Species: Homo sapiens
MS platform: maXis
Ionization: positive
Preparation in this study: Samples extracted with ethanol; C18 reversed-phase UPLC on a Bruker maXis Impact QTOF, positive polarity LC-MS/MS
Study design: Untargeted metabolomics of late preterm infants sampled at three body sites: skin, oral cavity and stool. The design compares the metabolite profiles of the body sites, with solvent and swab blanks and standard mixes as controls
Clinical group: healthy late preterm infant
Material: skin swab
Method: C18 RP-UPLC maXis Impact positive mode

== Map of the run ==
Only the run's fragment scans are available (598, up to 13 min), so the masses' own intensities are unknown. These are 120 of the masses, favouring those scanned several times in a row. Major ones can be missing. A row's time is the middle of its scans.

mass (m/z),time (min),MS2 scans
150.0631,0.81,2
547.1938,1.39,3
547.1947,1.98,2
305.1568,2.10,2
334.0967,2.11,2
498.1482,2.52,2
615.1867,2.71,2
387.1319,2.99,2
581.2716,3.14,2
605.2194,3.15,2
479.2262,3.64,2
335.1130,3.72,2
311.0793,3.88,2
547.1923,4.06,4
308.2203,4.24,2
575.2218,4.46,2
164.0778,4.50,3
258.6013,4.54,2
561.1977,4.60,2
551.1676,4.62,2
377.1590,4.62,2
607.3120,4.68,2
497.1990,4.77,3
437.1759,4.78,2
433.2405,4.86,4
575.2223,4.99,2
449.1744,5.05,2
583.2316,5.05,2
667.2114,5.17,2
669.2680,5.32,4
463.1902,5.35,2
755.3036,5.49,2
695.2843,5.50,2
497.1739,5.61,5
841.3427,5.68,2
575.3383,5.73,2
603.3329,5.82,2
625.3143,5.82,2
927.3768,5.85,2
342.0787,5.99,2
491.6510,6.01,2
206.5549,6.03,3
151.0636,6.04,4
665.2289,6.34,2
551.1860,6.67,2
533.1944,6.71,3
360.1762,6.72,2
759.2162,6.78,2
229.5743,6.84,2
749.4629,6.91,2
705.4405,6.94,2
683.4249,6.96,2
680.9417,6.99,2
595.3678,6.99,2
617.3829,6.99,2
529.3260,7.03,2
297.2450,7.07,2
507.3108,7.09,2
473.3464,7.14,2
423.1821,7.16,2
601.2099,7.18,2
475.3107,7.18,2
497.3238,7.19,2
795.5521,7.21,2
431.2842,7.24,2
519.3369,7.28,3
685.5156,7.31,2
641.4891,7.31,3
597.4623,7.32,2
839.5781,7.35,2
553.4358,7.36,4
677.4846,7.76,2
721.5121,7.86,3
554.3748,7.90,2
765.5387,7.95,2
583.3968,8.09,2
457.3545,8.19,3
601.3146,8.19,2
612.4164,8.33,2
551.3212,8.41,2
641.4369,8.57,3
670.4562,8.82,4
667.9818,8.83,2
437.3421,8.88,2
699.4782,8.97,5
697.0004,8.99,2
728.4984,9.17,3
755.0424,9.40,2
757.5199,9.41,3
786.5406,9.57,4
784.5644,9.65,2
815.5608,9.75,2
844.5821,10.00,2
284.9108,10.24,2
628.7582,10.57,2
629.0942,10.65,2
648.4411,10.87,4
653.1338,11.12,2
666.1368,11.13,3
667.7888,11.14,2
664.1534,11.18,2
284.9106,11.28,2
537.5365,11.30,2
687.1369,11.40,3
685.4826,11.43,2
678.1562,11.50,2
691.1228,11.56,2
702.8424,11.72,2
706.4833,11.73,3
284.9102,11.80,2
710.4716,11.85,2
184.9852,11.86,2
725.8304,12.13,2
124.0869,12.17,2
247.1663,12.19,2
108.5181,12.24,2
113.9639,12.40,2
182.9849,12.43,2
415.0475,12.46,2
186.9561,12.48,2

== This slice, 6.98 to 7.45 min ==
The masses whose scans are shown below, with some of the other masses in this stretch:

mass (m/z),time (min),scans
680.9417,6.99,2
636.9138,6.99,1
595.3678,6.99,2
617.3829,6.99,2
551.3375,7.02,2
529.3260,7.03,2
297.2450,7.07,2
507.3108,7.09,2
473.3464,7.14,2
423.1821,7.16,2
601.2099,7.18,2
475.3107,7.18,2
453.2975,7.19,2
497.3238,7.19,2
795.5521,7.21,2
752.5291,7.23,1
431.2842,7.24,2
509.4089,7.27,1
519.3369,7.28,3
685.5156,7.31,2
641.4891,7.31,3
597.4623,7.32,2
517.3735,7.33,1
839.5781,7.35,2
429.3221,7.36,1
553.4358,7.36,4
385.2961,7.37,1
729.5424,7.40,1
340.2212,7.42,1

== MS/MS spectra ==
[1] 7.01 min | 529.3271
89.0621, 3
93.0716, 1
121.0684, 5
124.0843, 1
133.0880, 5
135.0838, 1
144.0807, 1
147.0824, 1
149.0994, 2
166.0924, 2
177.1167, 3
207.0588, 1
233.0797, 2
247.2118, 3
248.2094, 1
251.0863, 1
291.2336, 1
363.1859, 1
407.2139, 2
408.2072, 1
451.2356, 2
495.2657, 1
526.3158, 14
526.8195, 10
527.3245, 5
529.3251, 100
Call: Ion formula C26H51NaO7P+; adduct and structure open. This ion alone may not settle the call.

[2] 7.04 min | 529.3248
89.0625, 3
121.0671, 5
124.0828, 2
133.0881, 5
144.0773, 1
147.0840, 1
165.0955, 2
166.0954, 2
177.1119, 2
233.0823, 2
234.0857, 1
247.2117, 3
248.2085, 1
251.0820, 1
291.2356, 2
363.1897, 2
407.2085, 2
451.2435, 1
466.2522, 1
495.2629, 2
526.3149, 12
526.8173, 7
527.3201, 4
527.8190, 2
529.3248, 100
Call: Best ion formula, uncertain: C26H51NaO7P+. This ion alone may not settle the call.

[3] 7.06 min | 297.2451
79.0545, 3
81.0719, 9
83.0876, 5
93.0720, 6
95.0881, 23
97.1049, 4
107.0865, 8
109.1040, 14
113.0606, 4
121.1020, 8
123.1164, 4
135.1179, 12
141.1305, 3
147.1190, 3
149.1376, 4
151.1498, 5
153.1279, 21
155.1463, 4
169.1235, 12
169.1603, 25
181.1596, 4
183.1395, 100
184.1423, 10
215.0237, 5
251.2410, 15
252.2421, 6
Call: Best ion formula, uncertain: C18H33O3+.
Annotated peaks:
  m/z 81.0719 C6H9+
  m/z 83.0876 C6H11+
  m/z 107.0865 C8H11+ (loss of C10H22O3)
  m/z 113.0606 C6H9O2+ (loss of C12H24O)
  m/z 121.1020 C9H13+ (loss of C9H20O3)
  m/z 123.1164 C9H15+ (loss of C9H18O3)
  m/z 135.1179 C10H15+ (loss of C8H18O3)
  m/z 151.1498 C11H19+ (loss of C7H14O3)
  m/z 153.1279 C10H17O+ (loss of C8H16O2)
  m/z 169.1235 C10H17O2+ (loss of C8H16O)
  m/z 169.1603 C11H21O+ (loss of C7H12O2)
  m/z 183.1395 C11H19O2+ (loss of C7H14O)

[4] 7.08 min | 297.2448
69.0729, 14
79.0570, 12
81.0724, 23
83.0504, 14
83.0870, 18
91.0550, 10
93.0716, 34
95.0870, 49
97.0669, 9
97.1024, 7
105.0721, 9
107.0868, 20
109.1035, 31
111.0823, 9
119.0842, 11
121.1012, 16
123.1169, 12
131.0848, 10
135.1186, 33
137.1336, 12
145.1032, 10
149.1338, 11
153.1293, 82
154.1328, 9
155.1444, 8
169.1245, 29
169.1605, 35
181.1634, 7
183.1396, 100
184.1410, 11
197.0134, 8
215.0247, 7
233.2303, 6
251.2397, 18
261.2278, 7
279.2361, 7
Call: Ion formula C18H33O3+; adduct and structure open. This scan alone may not settle the call.
Annotated peaks:
  m/z 83.0504 C5H7O+
  m/z 83.0870 C6H11+
  m/z 91.0550 C7H7+
  m/z 93.0716 C7H9+
  m/z 95.0870 C7H11+
  m/z 97.1024 C7H13+
  m/z 107.0868 C8H11+ (loss of C10H22O3)
  m/z 111.0823 C7H11O+ (loss of C11H22O2)
  m/z 119.0842 C9H11+
  m/z 121.1012 C9H13+ (loss of C9H20O3)
  m/z 123.1169 C9H15+ (loss of C9H18O3)
  m/z 131.0848 C10H11+
  m/z 135.1186 C10H15+ (loss of C8H18O3)
  m/z 137.1336 C10H17+ (loss of C8H16O3)
  m/z 145.1032 C11H13+
  m/z 149.1338 C11H17+ (loss of C7H16O3)
  m/z 153.1293 C10H17O+ (loss of C8H16O2)
  m/z 155.1444 C10H19O+ (loss of C8H14O2)
  m/z 169.1245 C10H17O2+ (loss of C8H16O)
  m/z 169.1605 C11H21O+ (loss of C7H12O2)
  m/z 183.1396 C11H19O2+ (loss of C7H14O)
  m/z 251.2397 C17H31O+ (loss of CH2O2)

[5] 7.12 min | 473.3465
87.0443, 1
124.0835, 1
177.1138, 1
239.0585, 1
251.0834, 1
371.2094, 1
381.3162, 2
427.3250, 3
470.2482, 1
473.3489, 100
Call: Best ion formula, uncertain: C26H49O7+. This scan alone may not settle the call.

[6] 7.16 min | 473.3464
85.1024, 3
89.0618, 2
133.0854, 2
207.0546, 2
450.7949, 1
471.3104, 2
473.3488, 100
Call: Best ion formula, uncertain: C26H49O7+. This scan alone may not settle the call.

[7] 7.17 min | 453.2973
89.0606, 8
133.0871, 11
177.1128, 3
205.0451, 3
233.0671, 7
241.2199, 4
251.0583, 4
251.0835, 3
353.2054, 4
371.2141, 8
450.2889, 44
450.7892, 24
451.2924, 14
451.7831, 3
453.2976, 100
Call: Best ion formula, uncertain: C27H42NaO4+. This ion alone may not settle the call.

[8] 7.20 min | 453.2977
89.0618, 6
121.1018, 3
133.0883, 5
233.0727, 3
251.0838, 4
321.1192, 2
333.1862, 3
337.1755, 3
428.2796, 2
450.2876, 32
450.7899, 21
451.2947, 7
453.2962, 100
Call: Best ion formula, uncertain: C27H42NaO4+. This ion alone may not settle the call.

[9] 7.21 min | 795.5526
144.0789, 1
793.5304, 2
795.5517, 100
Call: Best ion formula, uncertain: C39H80NaO14+. This ion alone may not settle the call.

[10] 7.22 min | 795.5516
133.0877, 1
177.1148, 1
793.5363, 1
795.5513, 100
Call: Best ion formula, uncertain: C39H80NaO14+. This ion alone may not settle the call.

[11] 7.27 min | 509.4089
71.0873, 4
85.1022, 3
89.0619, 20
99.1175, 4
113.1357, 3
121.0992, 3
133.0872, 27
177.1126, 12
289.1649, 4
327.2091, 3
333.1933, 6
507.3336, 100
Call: Ion formula C27H57O8+; adduct and structure open. This scan alone may not settle the call. Some main peaks are unassigned, so the spectrum may be mixed.

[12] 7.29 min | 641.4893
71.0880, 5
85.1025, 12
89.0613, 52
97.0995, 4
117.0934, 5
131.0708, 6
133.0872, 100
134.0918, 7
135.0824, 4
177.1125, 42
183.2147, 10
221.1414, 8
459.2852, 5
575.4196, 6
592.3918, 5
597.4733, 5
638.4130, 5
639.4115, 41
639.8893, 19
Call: C33H69O11+; most likely C33H68O11 as [M+H]+. No structure assigned. Class: Organooxygen compounds. This scan alone may not settle the call.
Annotated peaks:
  m/z 85.1025 C6H13+
  m/z 89.0613 C4H9O2+
  m/z 131.0708 C6H11O3+
  m/z 133.0872 C6H13O3+
  m/z 135.0824 C9H11O+
  m/z 177.1125 C8H17O4+
  m/z 221.1414 C10H21O5+
  m/z 459.2852 C20H43O11+ (loss of C13H26)
  m/z 575.4196 C31H59O9+
Possible structures for C33H68O11 [M+H]+ (probability):
  C13-Alcohol-10-ethoxylate, CCCCCCCCCCCCCOCCOCCOCCOCCOCCOCCOCCOCCOCCOCCO, p=0.27
  other, p=0.73

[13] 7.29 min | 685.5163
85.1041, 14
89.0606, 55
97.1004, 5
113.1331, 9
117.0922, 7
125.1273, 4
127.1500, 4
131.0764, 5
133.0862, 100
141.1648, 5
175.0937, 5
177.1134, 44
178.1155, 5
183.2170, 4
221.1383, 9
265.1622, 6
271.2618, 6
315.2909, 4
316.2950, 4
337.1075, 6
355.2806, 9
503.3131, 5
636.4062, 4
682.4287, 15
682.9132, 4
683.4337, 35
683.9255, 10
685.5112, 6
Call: [M+H]+ of C35H72O12; a weak lead is CCCCCCCCCCCCCOCCOCCOCCOCCOCCOCCOCCOCCOCCOCCOCCO or something close to it. Class: Organooxygen compounds.
Annotated peaks:
  m/z 89.0606 C4H9O2+
  m/z 97.1004 C7H13+
  m/z 113.1331 C8H17+
  m/z 117.0922 C6H13O2+
  m/z 127.1500 C9H19+
  m/z 133.0862 C6H13O3+
  m/z 141.1648 C10H21+
  m/z 177.1134 C8H17O4+
  m/z 221.1383 C10H21O5+
  m/z 271.2618 C17H35O2+
  m/z 315.2909 C19H39O3+
  m/z 503.3131 C22H47O12+ (loss of C13H26)
  m/z 685.5112 C35H73O12+ precursor
Possible structures for C35H72O12 [M+H]+ (probability):
  CCCCCCCCCCCCCOCCOCCOCCOCCOCCOCCOCCOCCOCCOCCOCCO, p=0.37
  CC(C)CCCCCCCCCCOCCOCCOCCOCCOCCOCCOCCOCCOCCOCCOCCO, p=0.04
  other, p=0.59

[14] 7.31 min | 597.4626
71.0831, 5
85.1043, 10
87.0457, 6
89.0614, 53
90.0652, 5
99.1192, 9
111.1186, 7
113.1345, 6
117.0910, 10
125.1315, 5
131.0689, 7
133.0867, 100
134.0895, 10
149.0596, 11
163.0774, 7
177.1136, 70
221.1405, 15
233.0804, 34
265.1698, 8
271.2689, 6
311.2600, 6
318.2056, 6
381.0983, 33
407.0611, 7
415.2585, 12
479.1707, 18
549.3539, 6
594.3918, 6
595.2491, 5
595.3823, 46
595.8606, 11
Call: C31H65O10+; most likely C31H64O10 as [M+H]+. No structure assigned. Class: Organooxygen compounds. This scan alone may not settle the call.
Annotated peaks:
  m/z 87.0457 C4H7O2+
  m/z 89.0614 C4H9O2+
  m/z 111.1186 C8H15+
  m/z 113.1345 C8H17+
  m/z 117.0910 C6H13O2+
  m/z 125.1315 C9H17+
  m/z 131.0689 C6H11O3+
  m/z 133.0867 C6H13O3+
  m/z 149.0596 C9H9O2+
  m/z 163.0774 C10H11O2+
  m/z 177.1136 C8H17O4+
  m/z 221.1405 C10H21O5+
  m/z 311.2600 C19H35O3+
  m/z 415.2585 C18H39O10+ (loss of C13H26)
Possible structures for C31H64O10 [M+H]+ (probability):
  CCCCCCCCCCCCCOCCOCCOCCOCCOCCOCCOCCOCCOCCO, p=0.21
  CC(C)CCCCCCCCCCOCCOCCOCCOCCOCCOCCOCCOCCOCCO, p=0.03
  CCCCCCCCCCC(C)COCCOCCOCCOCCOCCOCCOCCOCCOCCO, p=0.03
  other, p=0.73

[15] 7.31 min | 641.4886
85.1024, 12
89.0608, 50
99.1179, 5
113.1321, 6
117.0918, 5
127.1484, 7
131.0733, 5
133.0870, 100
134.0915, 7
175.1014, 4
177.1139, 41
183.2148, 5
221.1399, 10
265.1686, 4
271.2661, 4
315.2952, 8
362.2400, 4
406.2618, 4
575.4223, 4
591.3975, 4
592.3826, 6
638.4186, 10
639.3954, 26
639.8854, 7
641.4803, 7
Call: C33H69O11+; most likely C33H68O11 as [M+H]+. No structure assigned. Class: Organooxygen compounds. This scan alone may not settle the call.
Annotated peaks:
  m/z 85.1024 C6H13+
  m/z 89.0608 C4H9O2+
  m/z 99.1179 C7H15+
  m/z 113.1321 C8H17+
  m/z 117.0918 C6H13O2+
  m/z 127.1484 C9H19+
  m/z 133.0870 C6H13O3+
  m/z 177.1139 C8H17O4+
  m/z 221.1399 C10H21O5+
  m/z 271.2661 C17H35O2+
  m/z 575.4223 C31H59O9+
  m/z 641.4803 C33H69O11+ precursor
Possible structures for C33H68O11 [M+H]+ (probability):
  C13-Alcohol-10-ethoxylate, CCCCCCCCCCCCCOCCOCCOCCOCCOCCOCCOCCOCCOCCOCCO, p=0.27
  other, p=0.73

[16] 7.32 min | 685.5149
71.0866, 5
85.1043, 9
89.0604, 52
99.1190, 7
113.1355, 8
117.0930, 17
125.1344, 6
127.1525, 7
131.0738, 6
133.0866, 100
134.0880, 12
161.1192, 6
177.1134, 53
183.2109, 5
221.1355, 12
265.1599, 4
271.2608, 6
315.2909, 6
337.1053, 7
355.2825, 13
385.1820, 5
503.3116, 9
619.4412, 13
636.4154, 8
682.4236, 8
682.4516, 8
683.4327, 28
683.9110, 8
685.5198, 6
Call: C35H73O12+; most likely C35H72O12 as [M+H]+. No structure assigned. Class: Organooxygen compounds.
Annotated peaks:
  m/z 71.0866 C5H11+
  m/z 89.0604 C4H9O2+
  m/z 117.0930 C6H13O2+
  m/z 125.1344 C9H17+
  m/z 133.0866 C6H13O3+
  m/z 161.1192 C8H17O3+
  m/z 177.1134 C8H17O4+
  m/z 183.2109 C13H27+
  m/z 221.1355 C17H17+
  m/z 265.1599 C19H21O+
  m/z 271.2608 C17H35O2+
  m/z 315.2909 C19H39O3+
  m/z 355.2825 C21H39O4+
  m/z 503.3116 C22H47O12+ (loss of C13H26)
  m/z 619.4412 C33H63O10+
Possible structures for C35H72O12 [M+H]+ (probability):
  CCCCCCCCCCCCCOCCOCCOCCOCCOCCOCCOCCOCCOCCOCCOCCO, p=0.42
  CC(C)CCCCCCCCCCOCCOCCOCCOCCOCCOCCOCCOCCOCCOCCOCCO, p=0.05
  other, p=0.53

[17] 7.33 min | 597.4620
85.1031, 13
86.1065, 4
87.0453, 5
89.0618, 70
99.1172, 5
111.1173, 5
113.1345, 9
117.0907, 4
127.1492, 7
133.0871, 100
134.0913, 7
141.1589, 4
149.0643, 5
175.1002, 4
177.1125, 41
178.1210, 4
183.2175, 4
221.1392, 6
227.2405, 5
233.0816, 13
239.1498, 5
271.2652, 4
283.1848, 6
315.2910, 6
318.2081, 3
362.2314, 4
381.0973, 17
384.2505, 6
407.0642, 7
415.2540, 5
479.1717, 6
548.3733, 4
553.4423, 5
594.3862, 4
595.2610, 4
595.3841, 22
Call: C31H65O10+; most likely C31H64O10 as [M+H]+. No structure assigned. Class: Organooxygen compounds. This scan alone may not settle the call.
Annotated peaks:
  m/z 85.1031 C6H13+
  m/z 87.0453 C4H7O2+
  m/z 99.1172 C7H15+
  m/z 111.1173 C8H15+
  m/z 113.1345 C8H17+
  m/z 127.1492 C9H19+
  m/z 133.0871 C6H13O3+
  m/z 177.1125 C8H17O4+
  m/z 221.1392 C10H21O5+
  m/z 239.1498 C10H23O6+
  m/z 315.2910 C19H39O3+
  m/z 415.2540 C18H39O10+ (loss of C13H26)
Possible structures for C31H64O10 [M+H]+ (probability):
  CCCCCCCCCCCCCOCCOCCOCCOCCOCCOCCOCCOCCOCCO, p=0.23
  CC(C)CCCCCCCCCCOCCOCCOCCOCCOCCOCCOCCOCCOCCO, p=0.04
  CCCCCCCCCCC(C)COCCOCCOCCOCCOCCOCCOCCOCCOCCO, p=0.03
  other, p=0.70

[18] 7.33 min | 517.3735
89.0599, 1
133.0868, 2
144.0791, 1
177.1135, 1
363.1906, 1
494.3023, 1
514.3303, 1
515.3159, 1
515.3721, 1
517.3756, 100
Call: [M+Na]+ of C26H54O8; a weak lead is Dodecylheptaglycol, CCCCCCCCCCCCOCCOCCOCCOCCOCCOCCOCCO or something close to it. Class: Organooxygen compounds. This ion alone may not settle the call.
Annotated peaks:
  m/z 89.0599 C4H9O2+
  m/z 133.0868 C6H13O3+
  m/z 177.1135 C8H17O4+
  m/z 517.3756 C26H54NaO8+ precursor

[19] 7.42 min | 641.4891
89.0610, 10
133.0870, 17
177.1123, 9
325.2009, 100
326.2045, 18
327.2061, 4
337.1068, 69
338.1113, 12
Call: Ion formula C33H69O11+; adduct and structure open. Class: Organooxygen compounds. This scan alone may not settle the call.
Annotated peaks:
  m/z 89.0610 C4H9O2+
  m/z 133.0870 C6H13O3+
  m/z 177.1123 C8H17O4+
  m/z 325.2009 C18H29O5+

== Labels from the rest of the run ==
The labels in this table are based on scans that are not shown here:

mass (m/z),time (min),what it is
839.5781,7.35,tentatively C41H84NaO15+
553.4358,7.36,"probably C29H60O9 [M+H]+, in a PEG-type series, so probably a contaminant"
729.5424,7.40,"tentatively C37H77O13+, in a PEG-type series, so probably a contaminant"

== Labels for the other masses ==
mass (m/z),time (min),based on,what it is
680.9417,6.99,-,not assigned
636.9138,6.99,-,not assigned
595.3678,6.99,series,"likely an ethoxylated polymer, in a series with steps of C2H4O"
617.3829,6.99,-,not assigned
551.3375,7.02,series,"likely an ethoxylated polymer, in a series with steps of C2H4O"
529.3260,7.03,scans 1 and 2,probably C26H51NaO7P+
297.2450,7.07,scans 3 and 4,tentatively C18H33O3+
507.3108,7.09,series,"likely an ethoxylated polymer, in a series with steps of C2H4O"
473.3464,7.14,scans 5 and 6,tentatively C26H49O7+
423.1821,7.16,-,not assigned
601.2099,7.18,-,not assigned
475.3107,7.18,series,"likely an ethoxylated polymer, in a series with steps of C2H4O"
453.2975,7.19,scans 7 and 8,"tentatively C27H42NaO4+, in a PEG-type series, so probably a contaminant"
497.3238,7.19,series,"likely an ethoxylated polymer, in a series with steps of C2H4O"
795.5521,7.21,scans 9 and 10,tentatively C39H80NaO14+
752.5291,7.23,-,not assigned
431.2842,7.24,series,"likely an ethoxylated polymer, in a series with steps of C2H4O"
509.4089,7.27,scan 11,"probably C27H57O8+ (the spectrum may be mixed), in a PEG-type series, so probably a contaminant"
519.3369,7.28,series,"likely an ethoxylated polymer, in a series with steps of C2H4O"
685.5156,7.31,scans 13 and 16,"tentatively CCCCCCCCCCCCCOCCOCCOCCOCCOCCOCCOCCOCCOCCOCCOCCO or an isomer, C35H72O12 [M+H]+, usually a lab contaminant"
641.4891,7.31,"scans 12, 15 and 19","probably C33H68O11 [M+H]+, in a PEG-type series, so probably a contaminant"
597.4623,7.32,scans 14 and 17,"probably C31H64O10 [M+H]+, in a PEG-type series, so probably a contaminant"
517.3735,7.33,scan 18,"tentatively Dodecylheptaglycol or an isomer, C26H54O8 [M+Na]+, usually a lab contaminant"
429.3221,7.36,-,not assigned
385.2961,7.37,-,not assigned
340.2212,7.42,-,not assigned